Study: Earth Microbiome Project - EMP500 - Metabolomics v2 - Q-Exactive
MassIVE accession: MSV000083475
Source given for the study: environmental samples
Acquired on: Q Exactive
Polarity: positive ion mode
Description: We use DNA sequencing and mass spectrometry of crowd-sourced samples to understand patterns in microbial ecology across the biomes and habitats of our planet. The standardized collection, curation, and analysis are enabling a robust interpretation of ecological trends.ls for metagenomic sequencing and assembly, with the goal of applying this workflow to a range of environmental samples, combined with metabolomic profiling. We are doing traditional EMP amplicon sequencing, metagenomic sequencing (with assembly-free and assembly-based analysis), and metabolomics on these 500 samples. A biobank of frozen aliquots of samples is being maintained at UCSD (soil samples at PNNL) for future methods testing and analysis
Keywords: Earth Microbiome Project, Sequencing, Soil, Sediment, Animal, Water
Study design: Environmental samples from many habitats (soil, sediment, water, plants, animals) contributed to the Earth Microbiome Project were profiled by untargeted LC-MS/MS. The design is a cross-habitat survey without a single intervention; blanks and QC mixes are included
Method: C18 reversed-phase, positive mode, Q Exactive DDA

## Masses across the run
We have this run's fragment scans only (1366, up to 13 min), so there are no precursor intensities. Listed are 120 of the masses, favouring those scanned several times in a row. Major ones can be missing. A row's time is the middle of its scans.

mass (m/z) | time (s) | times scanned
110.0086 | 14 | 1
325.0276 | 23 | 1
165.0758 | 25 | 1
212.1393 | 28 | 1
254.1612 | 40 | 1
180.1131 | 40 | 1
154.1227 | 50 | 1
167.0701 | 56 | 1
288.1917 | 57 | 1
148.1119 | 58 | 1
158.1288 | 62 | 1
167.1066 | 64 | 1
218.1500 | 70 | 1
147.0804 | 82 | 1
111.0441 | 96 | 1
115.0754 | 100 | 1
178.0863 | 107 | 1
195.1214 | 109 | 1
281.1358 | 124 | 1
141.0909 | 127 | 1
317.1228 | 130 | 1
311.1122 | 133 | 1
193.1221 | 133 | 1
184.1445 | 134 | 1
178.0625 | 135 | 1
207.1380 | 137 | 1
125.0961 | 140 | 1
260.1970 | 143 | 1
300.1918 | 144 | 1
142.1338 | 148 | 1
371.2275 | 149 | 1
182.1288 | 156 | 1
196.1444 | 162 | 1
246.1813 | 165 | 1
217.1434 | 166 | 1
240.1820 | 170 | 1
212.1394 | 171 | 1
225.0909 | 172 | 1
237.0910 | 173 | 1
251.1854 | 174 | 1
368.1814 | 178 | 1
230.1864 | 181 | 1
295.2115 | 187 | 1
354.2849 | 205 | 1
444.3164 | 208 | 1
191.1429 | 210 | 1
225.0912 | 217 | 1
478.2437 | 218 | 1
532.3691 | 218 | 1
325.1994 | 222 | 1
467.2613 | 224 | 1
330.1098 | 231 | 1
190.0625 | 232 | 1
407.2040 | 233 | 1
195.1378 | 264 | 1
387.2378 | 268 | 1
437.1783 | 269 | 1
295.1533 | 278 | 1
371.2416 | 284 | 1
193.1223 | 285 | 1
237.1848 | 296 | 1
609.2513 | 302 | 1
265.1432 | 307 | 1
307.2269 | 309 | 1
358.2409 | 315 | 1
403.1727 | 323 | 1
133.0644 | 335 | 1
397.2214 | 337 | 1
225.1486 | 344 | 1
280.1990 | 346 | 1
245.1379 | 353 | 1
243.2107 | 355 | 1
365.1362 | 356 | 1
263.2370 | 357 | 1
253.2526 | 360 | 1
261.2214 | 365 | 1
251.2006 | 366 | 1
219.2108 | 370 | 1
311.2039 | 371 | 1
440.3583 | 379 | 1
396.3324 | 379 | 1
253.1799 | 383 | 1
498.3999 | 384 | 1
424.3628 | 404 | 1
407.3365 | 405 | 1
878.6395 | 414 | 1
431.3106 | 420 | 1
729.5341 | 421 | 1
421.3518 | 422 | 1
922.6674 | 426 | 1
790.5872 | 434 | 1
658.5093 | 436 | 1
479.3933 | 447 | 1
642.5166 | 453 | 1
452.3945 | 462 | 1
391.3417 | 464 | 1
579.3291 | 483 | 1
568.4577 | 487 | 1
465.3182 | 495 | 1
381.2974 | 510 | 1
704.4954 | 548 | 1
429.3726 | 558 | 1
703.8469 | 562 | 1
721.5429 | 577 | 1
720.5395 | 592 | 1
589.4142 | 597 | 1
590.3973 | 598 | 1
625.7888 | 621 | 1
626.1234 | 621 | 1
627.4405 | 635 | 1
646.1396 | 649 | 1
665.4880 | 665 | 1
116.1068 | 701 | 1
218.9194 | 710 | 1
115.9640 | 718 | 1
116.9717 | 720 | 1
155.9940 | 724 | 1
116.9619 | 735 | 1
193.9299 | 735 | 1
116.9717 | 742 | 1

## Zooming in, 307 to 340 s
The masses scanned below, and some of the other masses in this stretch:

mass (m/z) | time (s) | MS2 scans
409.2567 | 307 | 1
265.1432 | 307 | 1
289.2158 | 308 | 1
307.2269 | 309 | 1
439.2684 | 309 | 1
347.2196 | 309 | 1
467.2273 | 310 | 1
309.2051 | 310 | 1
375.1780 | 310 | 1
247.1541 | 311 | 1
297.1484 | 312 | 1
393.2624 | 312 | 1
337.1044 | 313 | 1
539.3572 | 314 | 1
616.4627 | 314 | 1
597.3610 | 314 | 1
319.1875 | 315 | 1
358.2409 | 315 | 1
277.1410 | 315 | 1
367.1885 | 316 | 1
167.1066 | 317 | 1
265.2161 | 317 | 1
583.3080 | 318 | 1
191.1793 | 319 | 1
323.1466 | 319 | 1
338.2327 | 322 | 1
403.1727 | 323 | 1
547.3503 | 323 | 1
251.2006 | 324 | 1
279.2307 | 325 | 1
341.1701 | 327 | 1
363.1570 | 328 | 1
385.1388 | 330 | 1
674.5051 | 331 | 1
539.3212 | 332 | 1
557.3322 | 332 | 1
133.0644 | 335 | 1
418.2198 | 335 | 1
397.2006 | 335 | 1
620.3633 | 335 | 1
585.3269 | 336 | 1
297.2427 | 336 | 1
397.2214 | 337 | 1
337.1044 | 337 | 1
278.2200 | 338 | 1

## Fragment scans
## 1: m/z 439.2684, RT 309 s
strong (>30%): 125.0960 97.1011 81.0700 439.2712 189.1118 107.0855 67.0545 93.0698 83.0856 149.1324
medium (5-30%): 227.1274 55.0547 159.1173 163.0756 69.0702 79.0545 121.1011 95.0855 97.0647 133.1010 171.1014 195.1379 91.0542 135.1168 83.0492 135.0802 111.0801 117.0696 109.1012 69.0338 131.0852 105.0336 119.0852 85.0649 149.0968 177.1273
Tentative composition C24H39O7+. Estimated probability 0.74.
Peak formulas, by exact mass:
  55.0547 C4H7+
  67.0545 C5H7+
  69.0338 C4H5O+
  69.0702 C5H9+
  79.0545 C6H7+
  81.0700 C6H9+
  83.0492 C5H7O+
  83.0856 C6H11+
  85.0649 C5H9O+
  91.0542 C7H7+
  93.0698 C7H9+
  95.0855 C7H11+
  97.0647 C6H9O+
  97.1011 C7H13+
  105.0336 C7H5O+
  107.0855 C8H11+
  109.1012 C8H13+
  111.0801 C7H11O+
  117.0696 C9H9+
  119.0852 C9H11+
  121.1011 C9H13+
  125.0960 C8H13O+
  131.0852 C10H11+
  133.1010 C10H13+
  135.0802 C9H11O+
  135.1168 C10H15+
  149.0968 C10H13O+
  149.1324 C11H17+
  159.1173 C12H15+
  163.0756 C10H11O2+
  171.1014 C9H15O3+
  177.1273 C12H17O+
  189.1118 C9H17O4+
  195.1379 C12H19O2+
  227.1274 C12H19O4+
  439.2712 precursor

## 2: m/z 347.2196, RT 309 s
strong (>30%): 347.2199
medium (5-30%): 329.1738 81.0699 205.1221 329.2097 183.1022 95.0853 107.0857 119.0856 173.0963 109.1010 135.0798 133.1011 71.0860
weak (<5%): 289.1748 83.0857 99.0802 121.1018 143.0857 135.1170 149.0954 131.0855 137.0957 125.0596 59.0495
Tentative composition C19H32NaO4+. This ion alone may not settle the call. Estimated probability 0.81.
Peak formulas, by exact mass:
  59.0495 C3H7O+
  71.0860 C5H11+
  81.0699 C6H9+
  83.0857 C6H11+
  95.0853 C7H11+
  99.0802 C6H11O+
  107.0857 C8H11+
  109.1010 C8H13+
  119.0856 C9H11+
  121.1018 C9H13+
  125.0596 C7H9O2+
  131.0855 C10H11+
  133.1011 C10H13+
  135.0798 C9H11O+
  135.1170 C10H15+
  137.0957 C9H13O+
  143.0857 C11H11+
  149.0954 C10H13O+
  173.0963 C12H13O+
  183.1022 C10H15O3+
  205.1221 C13H17O2+
  329.2097 C19H30NaO3+
  347.2199 precursor

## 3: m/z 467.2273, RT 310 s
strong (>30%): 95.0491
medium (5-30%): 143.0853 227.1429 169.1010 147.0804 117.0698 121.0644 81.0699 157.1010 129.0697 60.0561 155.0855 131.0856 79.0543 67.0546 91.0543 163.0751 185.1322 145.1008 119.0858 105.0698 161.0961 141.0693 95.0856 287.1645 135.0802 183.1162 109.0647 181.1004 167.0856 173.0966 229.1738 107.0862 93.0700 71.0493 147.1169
Ion C24H35O9+, likely [M+H]+ of C24H34O9; structure open. Estimated probability 0.88.
Peak formulas, by exact mass:
  67.0546 C5H7+
  71.0493 C4H7O+
  79.0543 C6H7+
  81.0699 C6H9+
  91.0543 C7H7+
  93.0700 C7H9+
  95.0491 C6H7O+
  95.0856 C7H11+
  105.0698 C8H9+
  107.0862 C8H11+
  109.0647 C7H9O+
  117.0698 C9H9+
  119.0858 C9H11+
  121.0644 C8H9O+
  129.0697 C10H9+
  131.0856 C10H11+
  135.0802 C9H11O+
  141.0693 C11H9+
  143.0853 C11H11+
  145.1008 C11H13+
  147.0804 C10H11O+
  147.1169 C11H15+
  155.0855 C12H11+
  157.1010 C12H13+
  161.0961 C11H13O+
  163.0751 C10H11O2+
  167.0856 C13H11+
  169.1010 C13H13+
  173.0966 C12H13O+
  181.1004 C14H13+
  183.1162 C14H15+
  185.1322 C14H17+
  227.1429 C16H19O+
  287.1645 C18H23O3+

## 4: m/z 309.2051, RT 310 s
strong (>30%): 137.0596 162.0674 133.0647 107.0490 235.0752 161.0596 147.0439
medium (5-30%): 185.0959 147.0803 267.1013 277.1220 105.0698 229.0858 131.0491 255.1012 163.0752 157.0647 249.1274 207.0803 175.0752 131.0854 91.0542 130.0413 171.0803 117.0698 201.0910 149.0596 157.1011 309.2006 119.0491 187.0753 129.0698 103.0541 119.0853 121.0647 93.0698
Tentative composition C18H29O4+. Estimated probability 0.79.
Peak formulas, by exact mass:
  91.0542 C7H7+
  93.0698 C7H9+
  103.0541 C8H7+
  105.0698 C8H9+
  107.0490 C7H7O+
  117.0698 C9H9+
  119.0491 C8H7O+
  119.0853 C9H11+
  121.0647 C8H9O+
  129.0698 C10H9+
  130.0413 C9H6O+•
  131.0491 C9H7O+
  131.0854 C10H11+
  133.0647 C9H9O+
  137.0596 C8H9O2+
  147.0439 C9H7O2+
  147.0803 C10H11O+
  149.0596 C9H9O2+
  157.0647 C11H9O+
  157.1011 C12H13+
  161.0596 C10H9O2+
  162.0674 C10H10O2+•
  163.0752 C10H11O2+

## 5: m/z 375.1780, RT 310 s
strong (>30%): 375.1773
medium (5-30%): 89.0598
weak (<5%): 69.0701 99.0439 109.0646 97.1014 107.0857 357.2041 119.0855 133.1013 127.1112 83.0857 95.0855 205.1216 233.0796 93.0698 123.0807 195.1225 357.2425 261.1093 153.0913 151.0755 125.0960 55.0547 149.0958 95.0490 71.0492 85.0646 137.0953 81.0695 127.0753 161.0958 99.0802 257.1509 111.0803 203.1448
Tentative composition C19H28NaO6+. Estimated probability 0.57.
Peak formulas, by exact mass:
  55.0547 C4H7+
  69.0701 C5H9+
  71.0492 C4H7O+
  81.0695 C6H9+
  83.0857 C6H11+
  85.0646 C5H9O+
  89.0598 C4H9O2+
  93.0698 C7H9+
  95.0490 C6H7O+
  95.0855 C7H11+
  97.1014 C7H13+
  99.0439 C5H7O2+
  99.0802 C6H11O+
  107.0857 C8H11+
  109.0646 C7H9O+
  111.0803 C7H11O+
  119.0855 C9H11+
  123.0807 C8H11O+
  125.0960 C8H13O+
  127.0753 C7H11O2+
  127.1112 C8H15O+
  133.1013 C10H13+
  137.0953 C9H13O+
  149.0958 C10H13O+
  151.0755 C9H11O2+
  153.0913 C9H13O2+
  161.0958 C11H13O+
  195.1225 C8H19O5+
  205.1216 C13H17O2+
  257.1509 C15H22NaO2+
  261.1093 C13H18NaO4+
  375.1773 precursor

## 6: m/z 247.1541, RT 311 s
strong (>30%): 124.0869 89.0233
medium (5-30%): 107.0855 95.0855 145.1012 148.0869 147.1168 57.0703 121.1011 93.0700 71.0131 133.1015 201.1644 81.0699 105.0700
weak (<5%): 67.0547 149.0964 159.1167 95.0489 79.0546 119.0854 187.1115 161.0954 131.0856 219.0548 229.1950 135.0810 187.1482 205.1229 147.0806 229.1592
The ion is C12H23O5+. A better scan would help confirm this.

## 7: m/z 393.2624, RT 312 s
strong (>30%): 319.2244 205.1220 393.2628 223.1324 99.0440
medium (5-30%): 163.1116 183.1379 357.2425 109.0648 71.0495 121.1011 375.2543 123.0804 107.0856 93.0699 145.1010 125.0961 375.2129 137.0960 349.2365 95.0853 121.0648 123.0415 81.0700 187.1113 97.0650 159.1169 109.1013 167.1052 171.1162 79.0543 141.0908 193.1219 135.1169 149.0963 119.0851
Tentative composition C23H37O5+. Estimated probability 0.72.
Peak formulas, by exact mass:
  71.0495 C4H7O+
  79.0543 C6H7+
  81.0700 C6H9+
  93.0699 C7H9+
  95.0853 C7H11+
  97.0650 C6H9O+
  99.0440 C5H7O2+
  107.0856 C8H11+
  109.0648 C7H9O+
  109.1013 C8H13+
  119.0851 C9H11+
  121.0648 C8H9O+
  121.1011 C9H13+
  123.0804 C8H11O+
  125.0961 C8H13O+
  135.1169 C10H15+
  137.0960 C9H13O+
  141.0908 C8H13O2+
  145.1010 C11H13+
  149.0963 C10H13O+
  159.1169 C12H15+
  163.1116 C11H15O+
  171.1162 C13H15+
  183.1379 C11H19O2+
  187.1113 C13H15O+
  193.1219 C12H17O2+
  205.1220 C13H17O2+
  223.1324 C13H19O3+
  349.2365 C21H33O4+
  357.2425 C23H33O3+
  393.2628 precursor

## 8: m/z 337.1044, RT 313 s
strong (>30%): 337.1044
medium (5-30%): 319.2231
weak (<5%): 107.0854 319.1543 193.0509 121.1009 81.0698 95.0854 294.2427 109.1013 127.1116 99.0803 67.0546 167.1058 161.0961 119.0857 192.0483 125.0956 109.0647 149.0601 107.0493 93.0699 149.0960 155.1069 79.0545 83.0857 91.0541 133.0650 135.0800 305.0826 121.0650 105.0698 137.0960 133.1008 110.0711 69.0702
Ion C18H18NaO5+, likely [M+Na]+ of C18H18O5; structure open. A better scan would help confirm this. Estimated probability 0.72.
Peak formulas, by exact mass:
  67.0546 C5H7+
  69.0702 C5H9+
  79.0545 C6H7+
  81.0698 C6H9+
  83.0857 C6H11+
  91.0541 C7H7+
  93.0699 C7H9+
  95.0854 C7H11+
  99.0803 C6H11O+
  105.0698 C8H9+
  107.0493 C7H7O+
  107.0854 C8H11+
  109.0647 C7H9O+
  109.1013 C8H13+
  119.0857 C9H11+
  121.0650 C8H9O+
  121.1009 C9H13+
  125.0956 C8H13O+
  133.0650 C9H9O+
  133.1008 C10H13+
  135.0800 C9H11O+
  137.0960 C9H13O+
  149.0601 C9H9O2+
  149.0960 C10H13O+
  161.0961 C11H13O+
  167.1058 C10H15O2+
  337.1044 precursor

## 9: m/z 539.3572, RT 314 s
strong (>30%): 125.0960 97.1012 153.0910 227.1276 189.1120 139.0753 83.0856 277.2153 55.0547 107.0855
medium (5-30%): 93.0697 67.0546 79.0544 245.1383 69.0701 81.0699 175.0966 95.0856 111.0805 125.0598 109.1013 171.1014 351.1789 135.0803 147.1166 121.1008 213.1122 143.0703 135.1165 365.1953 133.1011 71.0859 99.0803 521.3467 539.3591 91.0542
Tentative composition C30H51O8+. A better scan would help confirm this. Estimated probability 0.86.
Peak formulas, by exact mass:
  55.0547 C4H7+
  67.0546 C5H7+
  69.0701 C5H9+
  71.0859 C5H11+
  79.0544 C6H7+
  81.0699 C6H9+
  83.0856 C6H11+
  91.0542 C7H7+
  93.0697 C7H9+
  95.0856 C7H11+
  97.1012 C7H13+
  99.0803 C6H11O+
  107.0855 C8H11+
  109.1013 C8H13+
  111.0805 C7H11O+
  121.1008 C9H13+
  125.0598 C7H9O2+
  125.0960 C8H13O+
  133.1011 C10H13+
  135.0803 C9H11O+
  135.1165 C10H15+
  139.0753 C8H11O2+
  143.0703 C7H11O3+
  147.1166 C11H15+
  153.0910 C9H13O2+
  171.1014 C9H15O3+
  175.0966 C8H15O4+
  189.1120 C9H17O4+
  213.1122 C11H17O4+
  227.1276 C12H19O4+
  245.1383 C12H21O5+
  277.2153 C18H29O2+
  351.1789 C19H27O6+
  365.1953 C20H29O6+
  521.3467 C30H49O7+
  539.3591 precursor

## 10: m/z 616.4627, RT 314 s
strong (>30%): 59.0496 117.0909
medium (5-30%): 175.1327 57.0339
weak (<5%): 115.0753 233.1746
Likely PPG (10), CC(O)COC(C)COC(C)COC(C)COC(C)COC(C)COC(C)COC(C)COC(C)COC(C)CO (C30H62O11, [M+NH4]+). Estimated probability 0.81. Likely class: Organooxygen compounds.
Ranked candidates for C30H62O11 [M+NH4]+:
  PPG (10), CC(O)COC(C)COC(C)COC(C)COC(C)COC(C)COC(C)COC(C)COC(C)COC(C)CO (81%)
  CC(O)COC(C)COC(C)COC(C)COC(C)COCC(C)OCC(C)OCC(C)OCC(C)OCC(C)O (6%)
  other (13%)
Peak formulas, by exact mass:
  57.0339 C3H5O+
  59.0496 C3H7O+
  115.0753 C6H11O2+
  117.0909 C6H13O2+
  175.1327 C9H19O3+

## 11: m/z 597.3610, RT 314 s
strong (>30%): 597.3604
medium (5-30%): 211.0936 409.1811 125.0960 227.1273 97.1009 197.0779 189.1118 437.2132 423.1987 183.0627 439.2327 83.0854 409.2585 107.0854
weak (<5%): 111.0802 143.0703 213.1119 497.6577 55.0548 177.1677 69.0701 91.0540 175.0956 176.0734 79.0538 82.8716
Ion C30H54NaO10+, likely [M+Na]+ of C30H54O10; structure open. A better scan would help confirm this. Estimated probability 0.75.
Peak formulas, by exact mass:
  55.0548 C4H7+
  69.0701 C5H9+
  79.0538 C6H7+
  83.0854 C6H11+
  91.0540 C7H7+
  97.1009 C7H13+
  107.0854 C8H11+
  111.0802 C7H11O+
  125.0960 C8H13O+
  143.0703 C7H11O3+
  175.0956 C8H15O4+
  183.0627 C7H12NaO4+
  189.1118 C9H17O4+
  197.0779 C8H14NaO4+
  211.0936 C9H16NaO4+
  213.1119 C11H17O4+
  227.1273 C12H19O4+
  409.2585 C23H37O6+
  423.1987 C20H32NaO8+
  437.2132 C21H34NaO8+
  597.3604 precursor

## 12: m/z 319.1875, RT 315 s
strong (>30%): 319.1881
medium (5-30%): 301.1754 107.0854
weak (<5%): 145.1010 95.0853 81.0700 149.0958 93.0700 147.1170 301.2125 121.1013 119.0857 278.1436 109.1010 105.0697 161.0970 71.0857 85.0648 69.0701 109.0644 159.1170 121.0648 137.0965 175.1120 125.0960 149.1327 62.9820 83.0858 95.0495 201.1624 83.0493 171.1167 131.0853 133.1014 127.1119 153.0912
Ion C17H28NaO4+, likely [M+Na]+ of C17H28O4; structure open. A better scan would help confirm this. Estimated probability 0.72.
Peak formulas, by exact mass:
  69.0701 C5H9+
  71.0857 C5H11+
  81.0700 C6H9+
  83.0493 C5H7O+
  83.0858 C6H11+
  85.0648 C5H9O+
  93.0700 C7H9+
  95.0495 C6H7O+
  95.0853 C7H11+
  105.0697 C8H9+
  107.0854 C8H11+
  109.0644 C7H9O+
  109.1010 C8H13+
  119.0857 C9H11+
  121.0648 C8H9O+
  121.1013 C9H13+
  125.0960 C8H13O+
  127.1119 C8H15O+
  131.0853 C10H11+
  133.1014 C10H13+
  137.0965 C9H13O+
  145.1010 C11H13+
  147.1170 C11H15+
  149.0958 C10H13O+
  149.1327 C11H17+
  153.0912 C9H13O2+
  159.1170 C12H15+
  171.1167 C13H15+
  175.1120 C12H15O+
  319.1881 precursor

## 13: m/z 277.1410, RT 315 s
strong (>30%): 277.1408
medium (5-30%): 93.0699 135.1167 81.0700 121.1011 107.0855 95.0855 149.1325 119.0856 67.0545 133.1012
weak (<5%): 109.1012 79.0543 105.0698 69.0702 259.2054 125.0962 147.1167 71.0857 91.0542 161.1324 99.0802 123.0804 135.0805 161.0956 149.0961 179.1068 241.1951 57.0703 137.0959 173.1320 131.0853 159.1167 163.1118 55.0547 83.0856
Ion C14H22NaO4+, likely [M+Na]+ of C14H22O4; structure open. Estimated probability 0.88.
Peak formulas, by exact mass:
  55.0547 C4H7+
  57.0703 C4H9+
  67.0545 C5H7+
  69.0702 C5H9+
  71.0857 C5H11+
  79.0543 C6H7+
  81.0700 C6H9+
  83.0856 C6H11+
  91.0542 C7H7+
  93.0699 C7H9+
  95.0855 C7H11+
  99.0802 C6H11O+
  105.0698 C8H9+
  107.0855 C8H11+
  109.1012 C8H13+
  119.0856 C9H11+
  121.1011 C9H13+
  123.0804 C8H11O+
  125.0962 C8H13O+
  131.0853 C10H11+
  133.1012 C10H13+
  135.0805 C9H11O+
  135.1167 C10H15+
  137.0959 C9H13O+
  147.1167 C11H15+
  149.0961 C10H13O+
  149.1325 C11H17+
  159.1167 C12H15+
  161.0956 C11H13O+
  161.1324 C12H17+
  163.1118 C11H15O+
  173.1320 C13H17+
  179.1068 C11H15O2+
  277.1408 precursor

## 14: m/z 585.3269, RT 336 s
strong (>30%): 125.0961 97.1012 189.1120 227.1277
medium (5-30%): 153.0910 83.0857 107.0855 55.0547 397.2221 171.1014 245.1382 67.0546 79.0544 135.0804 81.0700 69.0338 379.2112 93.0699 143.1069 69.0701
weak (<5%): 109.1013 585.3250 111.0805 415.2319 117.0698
Tentative composition C30H49O11+. Estimated probability 0.88.
Peak formulas, by exact mass:
  55.0547 C4H7+
  67.0546 C5H7+
  69.0338 C4H5O+
  69.0701 C5H9+
  79.0544 C6H7+
  81.0700 C6H9+
  83.0857 C6H11+
  93.0699 C7H9+
  97.1012 C7H13+
  107.0855 C8H11+
  109.1013 C8H13+
  125.0961 C8H13O+
  135.0804 C9H11O+
  143.1069 C8H15O2+
  153.0910 C9H13O2+
  171.1014 C9H15O3+
  189.1120 C9H17O4+
  227.1277 C12H19O4+
  245.1382 C12H21O5+
  379.2112 C21H31O6+
  397.2221 C21H33O7+
  585.3250 precursor

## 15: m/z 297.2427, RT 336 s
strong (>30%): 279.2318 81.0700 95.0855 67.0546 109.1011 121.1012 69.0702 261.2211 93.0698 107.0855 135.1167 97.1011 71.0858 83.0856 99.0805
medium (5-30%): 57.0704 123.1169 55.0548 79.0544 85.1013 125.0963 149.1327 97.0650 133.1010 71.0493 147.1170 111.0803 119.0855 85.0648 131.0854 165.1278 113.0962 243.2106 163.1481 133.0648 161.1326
Tentatively the lipid FA 18:1;O2 (C18H34O4, [M+H-H2O]+). Estimated probability 0.54.
Peak formulas, by exact mass:
  55.0548 C4H7+
  57.0704 C4H9+
  67.0546 C5H7+
  69.0702 C5H9+
  71.0493 C4H7O+
  71.0858 C5H11+
  79.0544 C6H7+
  81.0700 C6H9+
  83.0856 C6H11+
  85.0648 C5H9O+
  85.1013 C6H13+
  93.0698 C7H9+
  95.0855 C7H11+
  97.0650 C6H9O+
  97.1011 C7H13+
  99.0805 C6H11O+
  107.0855 C8H11+
  109.1011 C8H13+
  111.0803 C7H11O+
  113.0962 C7H13O+
  119.0855 C9H11+
  121.1012 C9H13+
  123.1169 C9H15+
  125.0963 C8H13O+
  131.0854 C10H11+
  133.0648 C9H9O+
  133.1010 C10H13+
  135.1167 C10H15+
  147.1170 C11H15+
  149.1327 C11H17+
  161.1326 C12H17+
  163.1481 C12H19+
  165.1278 C11H17O+
  243.2106 C18H27+
  261.2211 C18H29O+
  279.2318 C18H31O2+

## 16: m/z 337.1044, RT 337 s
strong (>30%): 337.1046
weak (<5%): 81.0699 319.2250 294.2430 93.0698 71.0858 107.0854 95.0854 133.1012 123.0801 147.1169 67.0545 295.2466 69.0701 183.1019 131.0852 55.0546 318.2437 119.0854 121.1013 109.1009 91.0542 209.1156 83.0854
Ion C18H18NaO5+, likely [M+Na]+ of C18H18O5; structure open. A better scan would help confirm this. Estimated probability 0.72.
Peak formulas, by exact mass:
  55.0546 C4H7+
  67.0545 C5H7+
  69.0701 C5H9+
  71.0858 C5H11+
  81.0699 C6H9+
  83.0854 C6H11+
  91.0542 C7H7+
  93.0698 C7H9+
  95.0854 C7H11+
  107.0854 C8H11+
  109.1009 C8H13+
  119.0854 C9H11+
  121.1013 C9H13+
  123.0801 C8H11O+
  131.0852 C10H11+
  133.1012 C10H13+
  147.1169 C11H15+
  183.1019 C10H15O3+
  337.1046 precursor

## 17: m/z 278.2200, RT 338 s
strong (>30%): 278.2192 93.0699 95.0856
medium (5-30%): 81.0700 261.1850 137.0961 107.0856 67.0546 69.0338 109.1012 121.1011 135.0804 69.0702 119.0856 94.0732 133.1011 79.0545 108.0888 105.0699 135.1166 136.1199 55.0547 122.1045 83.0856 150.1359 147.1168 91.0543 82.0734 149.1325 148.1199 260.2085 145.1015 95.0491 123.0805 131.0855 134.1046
Tentative composition C18H29O2+. The selected precursor is its M+1 isotope peak. Estimated probability 0.83.

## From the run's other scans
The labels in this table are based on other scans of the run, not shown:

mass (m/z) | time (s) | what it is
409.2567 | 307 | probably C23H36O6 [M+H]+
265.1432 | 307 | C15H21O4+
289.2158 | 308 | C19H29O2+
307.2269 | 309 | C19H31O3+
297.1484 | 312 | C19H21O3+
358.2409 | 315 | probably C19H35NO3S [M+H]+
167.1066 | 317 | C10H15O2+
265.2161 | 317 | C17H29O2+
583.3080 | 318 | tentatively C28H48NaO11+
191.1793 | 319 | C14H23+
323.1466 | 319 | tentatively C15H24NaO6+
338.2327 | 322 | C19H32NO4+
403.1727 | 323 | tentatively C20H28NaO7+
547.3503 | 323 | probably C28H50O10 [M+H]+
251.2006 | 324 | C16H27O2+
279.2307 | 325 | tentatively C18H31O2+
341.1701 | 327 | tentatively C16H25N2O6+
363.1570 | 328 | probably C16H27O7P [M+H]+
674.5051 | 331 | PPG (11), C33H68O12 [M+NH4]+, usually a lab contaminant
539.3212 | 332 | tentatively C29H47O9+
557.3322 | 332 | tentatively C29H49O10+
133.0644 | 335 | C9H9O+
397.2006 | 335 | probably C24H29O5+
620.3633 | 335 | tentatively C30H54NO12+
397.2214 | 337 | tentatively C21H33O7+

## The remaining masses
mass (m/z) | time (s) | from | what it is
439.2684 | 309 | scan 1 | tentatively C24H39O7+
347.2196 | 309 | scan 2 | tentatively C19H32NaO4+
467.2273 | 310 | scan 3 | probably C24H34O9 [M+H]+
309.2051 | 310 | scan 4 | tentatively C18H29O4+
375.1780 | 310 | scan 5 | tentatively C19H28NaO6+
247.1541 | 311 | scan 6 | probably C12H23O5+
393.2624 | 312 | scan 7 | tentatively C23H37O5+
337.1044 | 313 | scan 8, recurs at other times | probably C18H18O5 [M+Na]+ (perhaps background, or a peak's tail)
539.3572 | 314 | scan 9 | tentatively C30H51O8+
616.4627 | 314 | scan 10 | likely PPG (10), C30H62O11 [M+NH4]+, usually a lab contaminant
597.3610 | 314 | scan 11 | probably C30H54O10 [M+Na]+
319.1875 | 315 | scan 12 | probably C17H28O4 [M+Na]+
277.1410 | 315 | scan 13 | probably C14H22O4 [M+Na]+
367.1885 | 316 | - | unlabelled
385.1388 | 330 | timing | probably [M+Na]+ of the molecule that gives 363.1570 (C16H27O7P)
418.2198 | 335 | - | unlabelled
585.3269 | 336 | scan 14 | tentatively C30H49O11+
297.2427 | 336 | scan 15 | tentatively FA 18:1;O2, C18H34O4 [M+H-H2O]+
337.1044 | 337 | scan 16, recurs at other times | probably C18H18O5 [M+Na]+ (perhaps background, or a peak's tail)
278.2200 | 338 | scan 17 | perhaps an isotope peak of C18H29O2+

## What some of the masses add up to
- At 328 s, 2 masses probably come from one molecule, C16H27O7P: 363.1570 [M+H]+ and 385.1388 [M+Na]+.